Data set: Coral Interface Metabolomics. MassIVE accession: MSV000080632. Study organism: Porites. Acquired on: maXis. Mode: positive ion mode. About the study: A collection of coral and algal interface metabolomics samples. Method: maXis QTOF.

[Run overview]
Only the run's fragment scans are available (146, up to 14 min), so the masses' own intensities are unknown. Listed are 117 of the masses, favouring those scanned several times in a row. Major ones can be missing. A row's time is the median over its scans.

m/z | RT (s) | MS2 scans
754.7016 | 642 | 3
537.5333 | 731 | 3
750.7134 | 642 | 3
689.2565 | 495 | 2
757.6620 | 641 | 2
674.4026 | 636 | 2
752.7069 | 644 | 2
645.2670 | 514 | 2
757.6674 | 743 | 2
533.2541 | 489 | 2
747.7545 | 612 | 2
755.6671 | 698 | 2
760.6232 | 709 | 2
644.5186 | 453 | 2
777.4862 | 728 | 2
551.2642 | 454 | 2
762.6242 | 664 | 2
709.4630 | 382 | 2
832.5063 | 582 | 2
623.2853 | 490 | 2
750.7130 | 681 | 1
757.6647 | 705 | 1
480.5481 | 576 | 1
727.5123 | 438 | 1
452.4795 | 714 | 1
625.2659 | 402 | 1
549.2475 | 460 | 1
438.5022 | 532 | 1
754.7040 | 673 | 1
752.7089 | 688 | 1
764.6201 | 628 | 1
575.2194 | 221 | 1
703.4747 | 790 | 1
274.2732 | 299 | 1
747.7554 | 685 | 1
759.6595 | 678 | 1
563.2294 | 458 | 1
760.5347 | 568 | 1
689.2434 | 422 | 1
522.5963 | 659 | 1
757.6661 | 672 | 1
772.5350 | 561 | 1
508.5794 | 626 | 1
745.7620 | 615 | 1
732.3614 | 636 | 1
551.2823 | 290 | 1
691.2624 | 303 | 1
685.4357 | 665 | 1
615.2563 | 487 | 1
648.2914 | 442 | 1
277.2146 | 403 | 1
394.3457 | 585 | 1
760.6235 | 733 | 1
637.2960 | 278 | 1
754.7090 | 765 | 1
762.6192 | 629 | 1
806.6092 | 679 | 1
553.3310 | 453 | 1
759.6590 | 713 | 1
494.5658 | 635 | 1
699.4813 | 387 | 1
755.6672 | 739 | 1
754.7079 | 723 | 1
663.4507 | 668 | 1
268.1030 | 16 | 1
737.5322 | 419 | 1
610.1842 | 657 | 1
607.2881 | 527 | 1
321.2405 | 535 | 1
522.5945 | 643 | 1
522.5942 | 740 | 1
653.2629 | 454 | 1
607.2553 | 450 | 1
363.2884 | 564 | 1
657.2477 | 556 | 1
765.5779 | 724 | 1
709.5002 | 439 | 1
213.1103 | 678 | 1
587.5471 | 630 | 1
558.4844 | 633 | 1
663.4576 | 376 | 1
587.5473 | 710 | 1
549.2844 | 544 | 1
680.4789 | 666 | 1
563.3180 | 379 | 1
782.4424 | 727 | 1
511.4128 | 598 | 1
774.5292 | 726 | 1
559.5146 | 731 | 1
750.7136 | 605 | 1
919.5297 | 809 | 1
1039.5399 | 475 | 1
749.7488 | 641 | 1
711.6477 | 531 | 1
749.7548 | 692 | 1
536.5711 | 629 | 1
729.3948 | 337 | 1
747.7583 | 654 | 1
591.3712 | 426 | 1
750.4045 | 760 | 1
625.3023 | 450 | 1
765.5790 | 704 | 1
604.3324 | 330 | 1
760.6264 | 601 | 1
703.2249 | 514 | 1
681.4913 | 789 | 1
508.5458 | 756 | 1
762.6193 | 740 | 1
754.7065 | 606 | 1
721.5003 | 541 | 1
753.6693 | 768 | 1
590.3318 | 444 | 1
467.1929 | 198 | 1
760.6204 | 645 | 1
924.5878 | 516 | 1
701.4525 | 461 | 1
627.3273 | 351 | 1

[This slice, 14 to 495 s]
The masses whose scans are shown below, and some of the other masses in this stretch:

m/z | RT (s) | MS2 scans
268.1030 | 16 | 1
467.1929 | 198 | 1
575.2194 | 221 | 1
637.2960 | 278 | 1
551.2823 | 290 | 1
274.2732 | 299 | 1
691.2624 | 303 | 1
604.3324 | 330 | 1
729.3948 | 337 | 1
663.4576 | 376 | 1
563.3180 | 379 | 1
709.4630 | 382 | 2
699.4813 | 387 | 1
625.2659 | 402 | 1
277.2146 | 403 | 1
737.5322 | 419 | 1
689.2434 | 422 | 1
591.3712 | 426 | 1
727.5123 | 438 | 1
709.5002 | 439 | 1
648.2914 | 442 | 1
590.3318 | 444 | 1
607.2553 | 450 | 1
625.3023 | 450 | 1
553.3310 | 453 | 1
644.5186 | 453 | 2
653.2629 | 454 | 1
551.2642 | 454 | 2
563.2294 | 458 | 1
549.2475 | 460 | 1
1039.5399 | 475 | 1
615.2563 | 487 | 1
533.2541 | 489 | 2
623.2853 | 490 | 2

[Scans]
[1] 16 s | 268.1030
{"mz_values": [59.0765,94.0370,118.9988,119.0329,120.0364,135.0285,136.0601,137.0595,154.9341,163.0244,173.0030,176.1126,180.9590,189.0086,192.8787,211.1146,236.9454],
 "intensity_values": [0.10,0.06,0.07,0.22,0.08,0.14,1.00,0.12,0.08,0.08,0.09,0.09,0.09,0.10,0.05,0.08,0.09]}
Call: [M+H]+ of C10H13N5O4; best candidate, uncertain: Adenosine, Nc1ncnc2c1ncn2C1OC(CO)C(O)C1O. This scan alone may not settle the call.
Annotated peaks: 136.0601 = C4H10NO4+
Structure candidates for C10H13N5O4 [M+H]+, most likely first: Adenosine, Nc1ncnc2c1ncn2C1OC(CO)C(O)C1O 67%; other 33%

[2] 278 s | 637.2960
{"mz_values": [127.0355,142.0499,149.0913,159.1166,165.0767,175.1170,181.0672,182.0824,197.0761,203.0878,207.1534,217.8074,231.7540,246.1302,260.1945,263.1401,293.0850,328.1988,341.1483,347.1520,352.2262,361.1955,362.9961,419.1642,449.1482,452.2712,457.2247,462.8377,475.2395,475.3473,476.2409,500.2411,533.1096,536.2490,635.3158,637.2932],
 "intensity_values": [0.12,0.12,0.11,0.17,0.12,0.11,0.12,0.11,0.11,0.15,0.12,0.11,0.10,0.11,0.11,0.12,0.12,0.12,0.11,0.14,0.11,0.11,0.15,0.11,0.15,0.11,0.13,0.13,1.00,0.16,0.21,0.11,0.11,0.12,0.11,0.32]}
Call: Small ions: 159.1166 C12H15+, 149.0913 C5H13N2O3+, 142.0499 C6H8NO3+. No confident formula. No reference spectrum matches.

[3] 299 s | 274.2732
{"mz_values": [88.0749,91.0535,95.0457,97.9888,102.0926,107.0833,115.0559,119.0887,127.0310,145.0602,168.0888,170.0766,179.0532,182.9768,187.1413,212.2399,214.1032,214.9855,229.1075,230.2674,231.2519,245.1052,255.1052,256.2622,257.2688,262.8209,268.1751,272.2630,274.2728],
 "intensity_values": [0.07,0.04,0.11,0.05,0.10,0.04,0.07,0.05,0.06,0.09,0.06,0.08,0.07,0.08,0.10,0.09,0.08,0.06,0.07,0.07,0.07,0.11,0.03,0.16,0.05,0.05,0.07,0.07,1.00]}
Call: Tentative composition C16H36NO2+.

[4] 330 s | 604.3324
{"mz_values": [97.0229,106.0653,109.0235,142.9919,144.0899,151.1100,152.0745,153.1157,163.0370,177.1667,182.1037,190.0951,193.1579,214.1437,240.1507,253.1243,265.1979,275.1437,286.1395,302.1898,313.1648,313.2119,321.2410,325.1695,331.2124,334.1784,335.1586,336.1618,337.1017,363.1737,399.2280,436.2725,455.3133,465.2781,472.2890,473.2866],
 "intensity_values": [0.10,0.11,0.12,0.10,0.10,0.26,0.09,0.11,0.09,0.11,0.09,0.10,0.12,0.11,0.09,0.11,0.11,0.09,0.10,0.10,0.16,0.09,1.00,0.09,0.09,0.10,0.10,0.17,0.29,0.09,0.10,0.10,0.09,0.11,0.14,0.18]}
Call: Neutral losses: C5H8O4 to 472.2890. Small ions: 106.0653 C7H8N+. No confident formula. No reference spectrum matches.

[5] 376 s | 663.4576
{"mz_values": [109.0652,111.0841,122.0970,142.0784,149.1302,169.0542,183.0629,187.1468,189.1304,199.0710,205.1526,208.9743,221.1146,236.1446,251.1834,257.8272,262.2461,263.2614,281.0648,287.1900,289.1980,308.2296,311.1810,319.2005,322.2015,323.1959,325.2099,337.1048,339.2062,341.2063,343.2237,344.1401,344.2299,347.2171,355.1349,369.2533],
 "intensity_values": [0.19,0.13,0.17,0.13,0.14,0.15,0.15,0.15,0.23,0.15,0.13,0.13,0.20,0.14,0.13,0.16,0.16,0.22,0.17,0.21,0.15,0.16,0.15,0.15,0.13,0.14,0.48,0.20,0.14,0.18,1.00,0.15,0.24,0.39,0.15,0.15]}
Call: Small ions: 122.0970 C8H12N+, 109.0652 C7H9O+. No confident formula. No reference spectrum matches.

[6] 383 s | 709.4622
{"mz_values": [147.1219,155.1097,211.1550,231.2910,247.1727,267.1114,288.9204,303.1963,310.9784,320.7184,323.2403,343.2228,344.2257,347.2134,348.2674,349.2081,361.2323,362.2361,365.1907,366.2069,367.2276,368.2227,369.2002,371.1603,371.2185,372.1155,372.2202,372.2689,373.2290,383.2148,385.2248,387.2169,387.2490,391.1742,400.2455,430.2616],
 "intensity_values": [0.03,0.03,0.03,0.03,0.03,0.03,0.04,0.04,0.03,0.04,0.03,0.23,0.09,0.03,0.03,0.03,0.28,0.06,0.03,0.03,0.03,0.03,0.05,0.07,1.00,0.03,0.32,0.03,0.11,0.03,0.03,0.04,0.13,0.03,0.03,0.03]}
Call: Candidate ion formulas, none certain: C38H65N2O10+, score 0.10. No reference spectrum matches.

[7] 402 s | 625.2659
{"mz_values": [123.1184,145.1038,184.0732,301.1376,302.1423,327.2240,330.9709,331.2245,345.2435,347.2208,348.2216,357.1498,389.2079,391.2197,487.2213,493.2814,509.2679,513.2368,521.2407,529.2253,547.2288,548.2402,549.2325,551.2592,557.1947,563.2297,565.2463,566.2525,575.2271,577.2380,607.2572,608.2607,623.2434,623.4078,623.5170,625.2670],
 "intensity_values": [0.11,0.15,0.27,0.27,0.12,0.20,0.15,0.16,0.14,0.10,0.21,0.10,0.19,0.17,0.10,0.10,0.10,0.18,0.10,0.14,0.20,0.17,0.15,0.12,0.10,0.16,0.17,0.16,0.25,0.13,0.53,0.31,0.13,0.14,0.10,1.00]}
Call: Neutral losses: H2O to 607.2572, C2H4O2 to 565.2463. No confident formula. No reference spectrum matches.

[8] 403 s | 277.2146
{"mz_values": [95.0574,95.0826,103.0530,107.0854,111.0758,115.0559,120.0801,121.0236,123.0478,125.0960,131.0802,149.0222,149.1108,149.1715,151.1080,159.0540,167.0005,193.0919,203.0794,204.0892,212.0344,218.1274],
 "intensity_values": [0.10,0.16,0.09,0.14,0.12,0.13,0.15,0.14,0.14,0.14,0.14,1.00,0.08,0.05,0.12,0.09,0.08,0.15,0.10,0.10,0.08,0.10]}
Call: Small ions: 107.0854 C8H11+. No confident formula. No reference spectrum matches.

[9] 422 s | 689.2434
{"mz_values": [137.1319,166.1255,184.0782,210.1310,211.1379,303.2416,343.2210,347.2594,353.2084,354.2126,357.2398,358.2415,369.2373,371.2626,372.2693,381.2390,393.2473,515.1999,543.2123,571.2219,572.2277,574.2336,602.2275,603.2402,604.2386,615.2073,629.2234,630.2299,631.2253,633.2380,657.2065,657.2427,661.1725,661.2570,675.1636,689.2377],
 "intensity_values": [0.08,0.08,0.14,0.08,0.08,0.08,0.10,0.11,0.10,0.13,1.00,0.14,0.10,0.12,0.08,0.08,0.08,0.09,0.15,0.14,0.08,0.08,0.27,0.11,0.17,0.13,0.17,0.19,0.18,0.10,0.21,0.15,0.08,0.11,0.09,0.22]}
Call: Neutral losses: C2H4O2 to 629.2234. Small ions: 137.1319 C10H17+. No confident formula. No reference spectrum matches.

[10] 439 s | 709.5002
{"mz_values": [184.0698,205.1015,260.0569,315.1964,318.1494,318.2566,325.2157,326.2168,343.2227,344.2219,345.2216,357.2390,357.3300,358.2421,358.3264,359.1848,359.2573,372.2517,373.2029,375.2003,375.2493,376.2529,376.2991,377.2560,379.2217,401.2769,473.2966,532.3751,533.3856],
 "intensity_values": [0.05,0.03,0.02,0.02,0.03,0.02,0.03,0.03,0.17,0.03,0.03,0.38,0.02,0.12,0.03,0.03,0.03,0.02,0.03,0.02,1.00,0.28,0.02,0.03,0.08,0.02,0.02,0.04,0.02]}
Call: Tentative composition C42H70NaO7+.
Annotated peaks: 343.2227 = C20H32NaO3+; 357.2390 = C21H34NaO3+; 375.2493 = C21H36NaO4+

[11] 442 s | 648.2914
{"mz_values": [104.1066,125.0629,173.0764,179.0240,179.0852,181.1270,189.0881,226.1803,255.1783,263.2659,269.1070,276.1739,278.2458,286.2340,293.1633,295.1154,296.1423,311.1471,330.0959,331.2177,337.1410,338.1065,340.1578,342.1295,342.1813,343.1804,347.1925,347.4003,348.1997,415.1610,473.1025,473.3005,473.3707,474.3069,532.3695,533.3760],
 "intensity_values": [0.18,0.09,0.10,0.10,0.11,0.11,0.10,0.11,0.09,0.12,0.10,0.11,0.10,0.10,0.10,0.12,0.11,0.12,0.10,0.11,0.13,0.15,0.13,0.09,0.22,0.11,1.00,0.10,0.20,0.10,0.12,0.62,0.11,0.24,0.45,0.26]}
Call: Small ions: 104.1066 C5H14NO+. Often a marker: 104.1066 (choline); isomers are possible. No confident formula. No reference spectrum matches.

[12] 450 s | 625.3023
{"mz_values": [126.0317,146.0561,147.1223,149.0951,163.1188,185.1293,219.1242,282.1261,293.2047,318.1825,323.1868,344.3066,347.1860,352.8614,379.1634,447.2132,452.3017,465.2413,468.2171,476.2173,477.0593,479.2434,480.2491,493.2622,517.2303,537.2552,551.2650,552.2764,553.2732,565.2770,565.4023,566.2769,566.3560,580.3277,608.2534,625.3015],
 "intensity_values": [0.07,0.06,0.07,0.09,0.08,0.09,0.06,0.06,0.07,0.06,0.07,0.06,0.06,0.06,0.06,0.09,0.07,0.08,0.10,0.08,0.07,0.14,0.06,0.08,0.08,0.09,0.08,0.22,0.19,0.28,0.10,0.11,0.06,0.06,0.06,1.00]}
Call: Neutral losses: C5H8O4 to 493.2622, C6H10O4 to 479.2434. No confident formula. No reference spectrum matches.

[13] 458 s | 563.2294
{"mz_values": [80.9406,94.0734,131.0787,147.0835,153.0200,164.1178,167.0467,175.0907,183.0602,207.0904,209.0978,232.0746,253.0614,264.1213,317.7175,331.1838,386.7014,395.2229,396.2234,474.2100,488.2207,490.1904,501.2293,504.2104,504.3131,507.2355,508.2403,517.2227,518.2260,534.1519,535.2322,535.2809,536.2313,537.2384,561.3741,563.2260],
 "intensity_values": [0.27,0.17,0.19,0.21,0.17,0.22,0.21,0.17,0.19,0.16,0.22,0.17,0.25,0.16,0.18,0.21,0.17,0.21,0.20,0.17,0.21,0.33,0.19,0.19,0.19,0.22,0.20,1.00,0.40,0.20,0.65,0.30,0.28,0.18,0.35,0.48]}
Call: Neutral losses: CH2O2 to 517.2227. Small ions: 164.1178 C9H14N3+. No confident formula. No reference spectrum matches.

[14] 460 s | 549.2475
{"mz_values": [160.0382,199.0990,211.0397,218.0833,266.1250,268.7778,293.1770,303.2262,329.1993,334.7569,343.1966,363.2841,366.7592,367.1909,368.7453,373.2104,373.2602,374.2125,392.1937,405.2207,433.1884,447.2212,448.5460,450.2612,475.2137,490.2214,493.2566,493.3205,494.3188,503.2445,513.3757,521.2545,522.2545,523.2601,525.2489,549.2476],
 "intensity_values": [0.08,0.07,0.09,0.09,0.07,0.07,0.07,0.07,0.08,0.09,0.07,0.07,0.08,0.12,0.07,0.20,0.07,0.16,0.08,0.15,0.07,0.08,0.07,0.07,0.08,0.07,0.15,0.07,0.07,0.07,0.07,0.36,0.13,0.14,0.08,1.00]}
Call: Neutral losses: CO to 521.2545, CH2O2 to 503.2445. No confident formula. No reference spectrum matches.

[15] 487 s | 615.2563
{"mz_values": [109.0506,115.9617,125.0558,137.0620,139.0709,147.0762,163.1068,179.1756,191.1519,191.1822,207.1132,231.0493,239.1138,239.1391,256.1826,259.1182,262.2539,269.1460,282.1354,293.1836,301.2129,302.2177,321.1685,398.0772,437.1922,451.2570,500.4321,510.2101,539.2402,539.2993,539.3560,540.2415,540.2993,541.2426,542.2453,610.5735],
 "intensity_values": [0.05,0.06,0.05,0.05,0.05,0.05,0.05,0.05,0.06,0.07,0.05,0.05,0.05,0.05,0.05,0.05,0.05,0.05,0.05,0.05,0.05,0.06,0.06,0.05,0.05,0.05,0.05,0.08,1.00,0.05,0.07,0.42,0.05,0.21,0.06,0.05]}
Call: Tentative composition C35H36N4NaO5+. This ion alone may not settle the call.
Annotated peaks: 109.0506 = C4H5N4+; 125.0558 = C2H9N2O4+; 139.0709 = C3H11N2O4+; 147.0762 = C5H11N2O3+; 163.1068 = C6H15N2O3+; 191.1519 = C10H20N2Na+; 207.1132 = C11H15N2O2+; 231.0493 = C8H8N4NaO3+; 239.1138 = C10H15N4O3+; 239.1391 = C12H19N2O3+; 259.1182 = C13H15N4O2+; 269.1460 = C11H22N2NaO4+; 539.2402 = C33H32N4NaO2+ (C2H4O3 lost)

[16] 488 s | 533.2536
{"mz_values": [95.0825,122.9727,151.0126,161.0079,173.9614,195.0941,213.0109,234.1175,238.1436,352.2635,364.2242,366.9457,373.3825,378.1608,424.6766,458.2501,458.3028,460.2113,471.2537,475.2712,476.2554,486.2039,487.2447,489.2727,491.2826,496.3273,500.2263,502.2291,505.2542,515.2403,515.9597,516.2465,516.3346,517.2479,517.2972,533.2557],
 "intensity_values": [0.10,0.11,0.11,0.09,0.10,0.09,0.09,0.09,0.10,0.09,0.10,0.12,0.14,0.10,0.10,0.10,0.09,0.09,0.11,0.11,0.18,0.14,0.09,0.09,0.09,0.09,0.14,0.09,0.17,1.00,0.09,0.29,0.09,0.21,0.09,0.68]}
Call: Tentative composition C33H33N4O3+. This scan alone may not settle the call.

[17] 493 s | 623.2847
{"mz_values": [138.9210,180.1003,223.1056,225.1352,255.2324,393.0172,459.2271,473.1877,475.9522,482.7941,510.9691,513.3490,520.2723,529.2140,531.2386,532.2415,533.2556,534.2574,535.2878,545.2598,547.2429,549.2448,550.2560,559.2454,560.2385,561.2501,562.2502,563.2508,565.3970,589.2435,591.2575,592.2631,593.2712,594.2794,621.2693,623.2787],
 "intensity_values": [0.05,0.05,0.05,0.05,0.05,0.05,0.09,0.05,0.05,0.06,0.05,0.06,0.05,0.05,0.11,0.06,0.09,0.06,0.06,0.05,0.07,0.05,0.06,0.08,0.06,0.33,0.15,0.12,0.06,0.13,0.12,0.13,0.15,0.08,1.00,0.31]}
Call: Tentative composition C36H39N4O6+. This scan alone may not settle the call.

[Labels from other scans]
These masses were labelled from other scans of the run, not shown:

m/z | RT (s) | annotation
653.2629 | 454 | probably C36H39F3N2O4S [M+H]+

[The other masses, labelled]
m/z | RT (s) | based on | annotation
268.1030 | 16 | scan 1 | tentatively Adenosine, C10H13N5O4 [M+H]+
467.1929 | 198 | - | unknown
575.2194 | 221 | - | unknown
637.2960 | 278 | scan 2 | unknown
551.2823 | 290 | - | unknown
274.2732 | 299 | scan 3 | tentatively C16H36NO2+
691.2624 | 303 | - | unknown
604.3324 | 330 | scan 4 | unknown
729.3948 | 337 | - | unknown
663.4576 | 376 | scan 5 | unknown
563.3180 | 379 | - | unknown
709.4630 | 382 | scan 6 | unknown
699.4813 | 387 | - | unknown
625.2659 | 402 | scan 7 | unknown
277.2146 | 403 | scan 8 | unknown
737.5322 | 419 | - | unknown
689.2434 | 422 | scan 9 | unknown
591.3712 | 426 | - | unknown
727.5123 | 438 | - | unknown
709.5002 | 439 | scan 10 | tentatively C42H70NaO7+
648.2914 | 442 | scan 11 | unknown
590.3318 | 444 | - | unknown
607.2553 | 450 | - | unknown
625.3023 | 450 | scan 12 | unknown
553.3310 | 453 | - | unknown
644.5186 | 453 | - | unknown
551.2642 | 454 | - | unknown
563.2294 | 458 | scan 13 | unknown
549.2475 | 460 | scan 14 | unknown
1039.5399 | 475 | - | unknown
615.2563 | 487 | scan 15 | tentatively C35H36N4NaO5+
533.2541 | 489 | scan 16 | tentatively C33H33N4O3+
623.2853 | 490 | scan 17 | tentatively C36H39N4O6+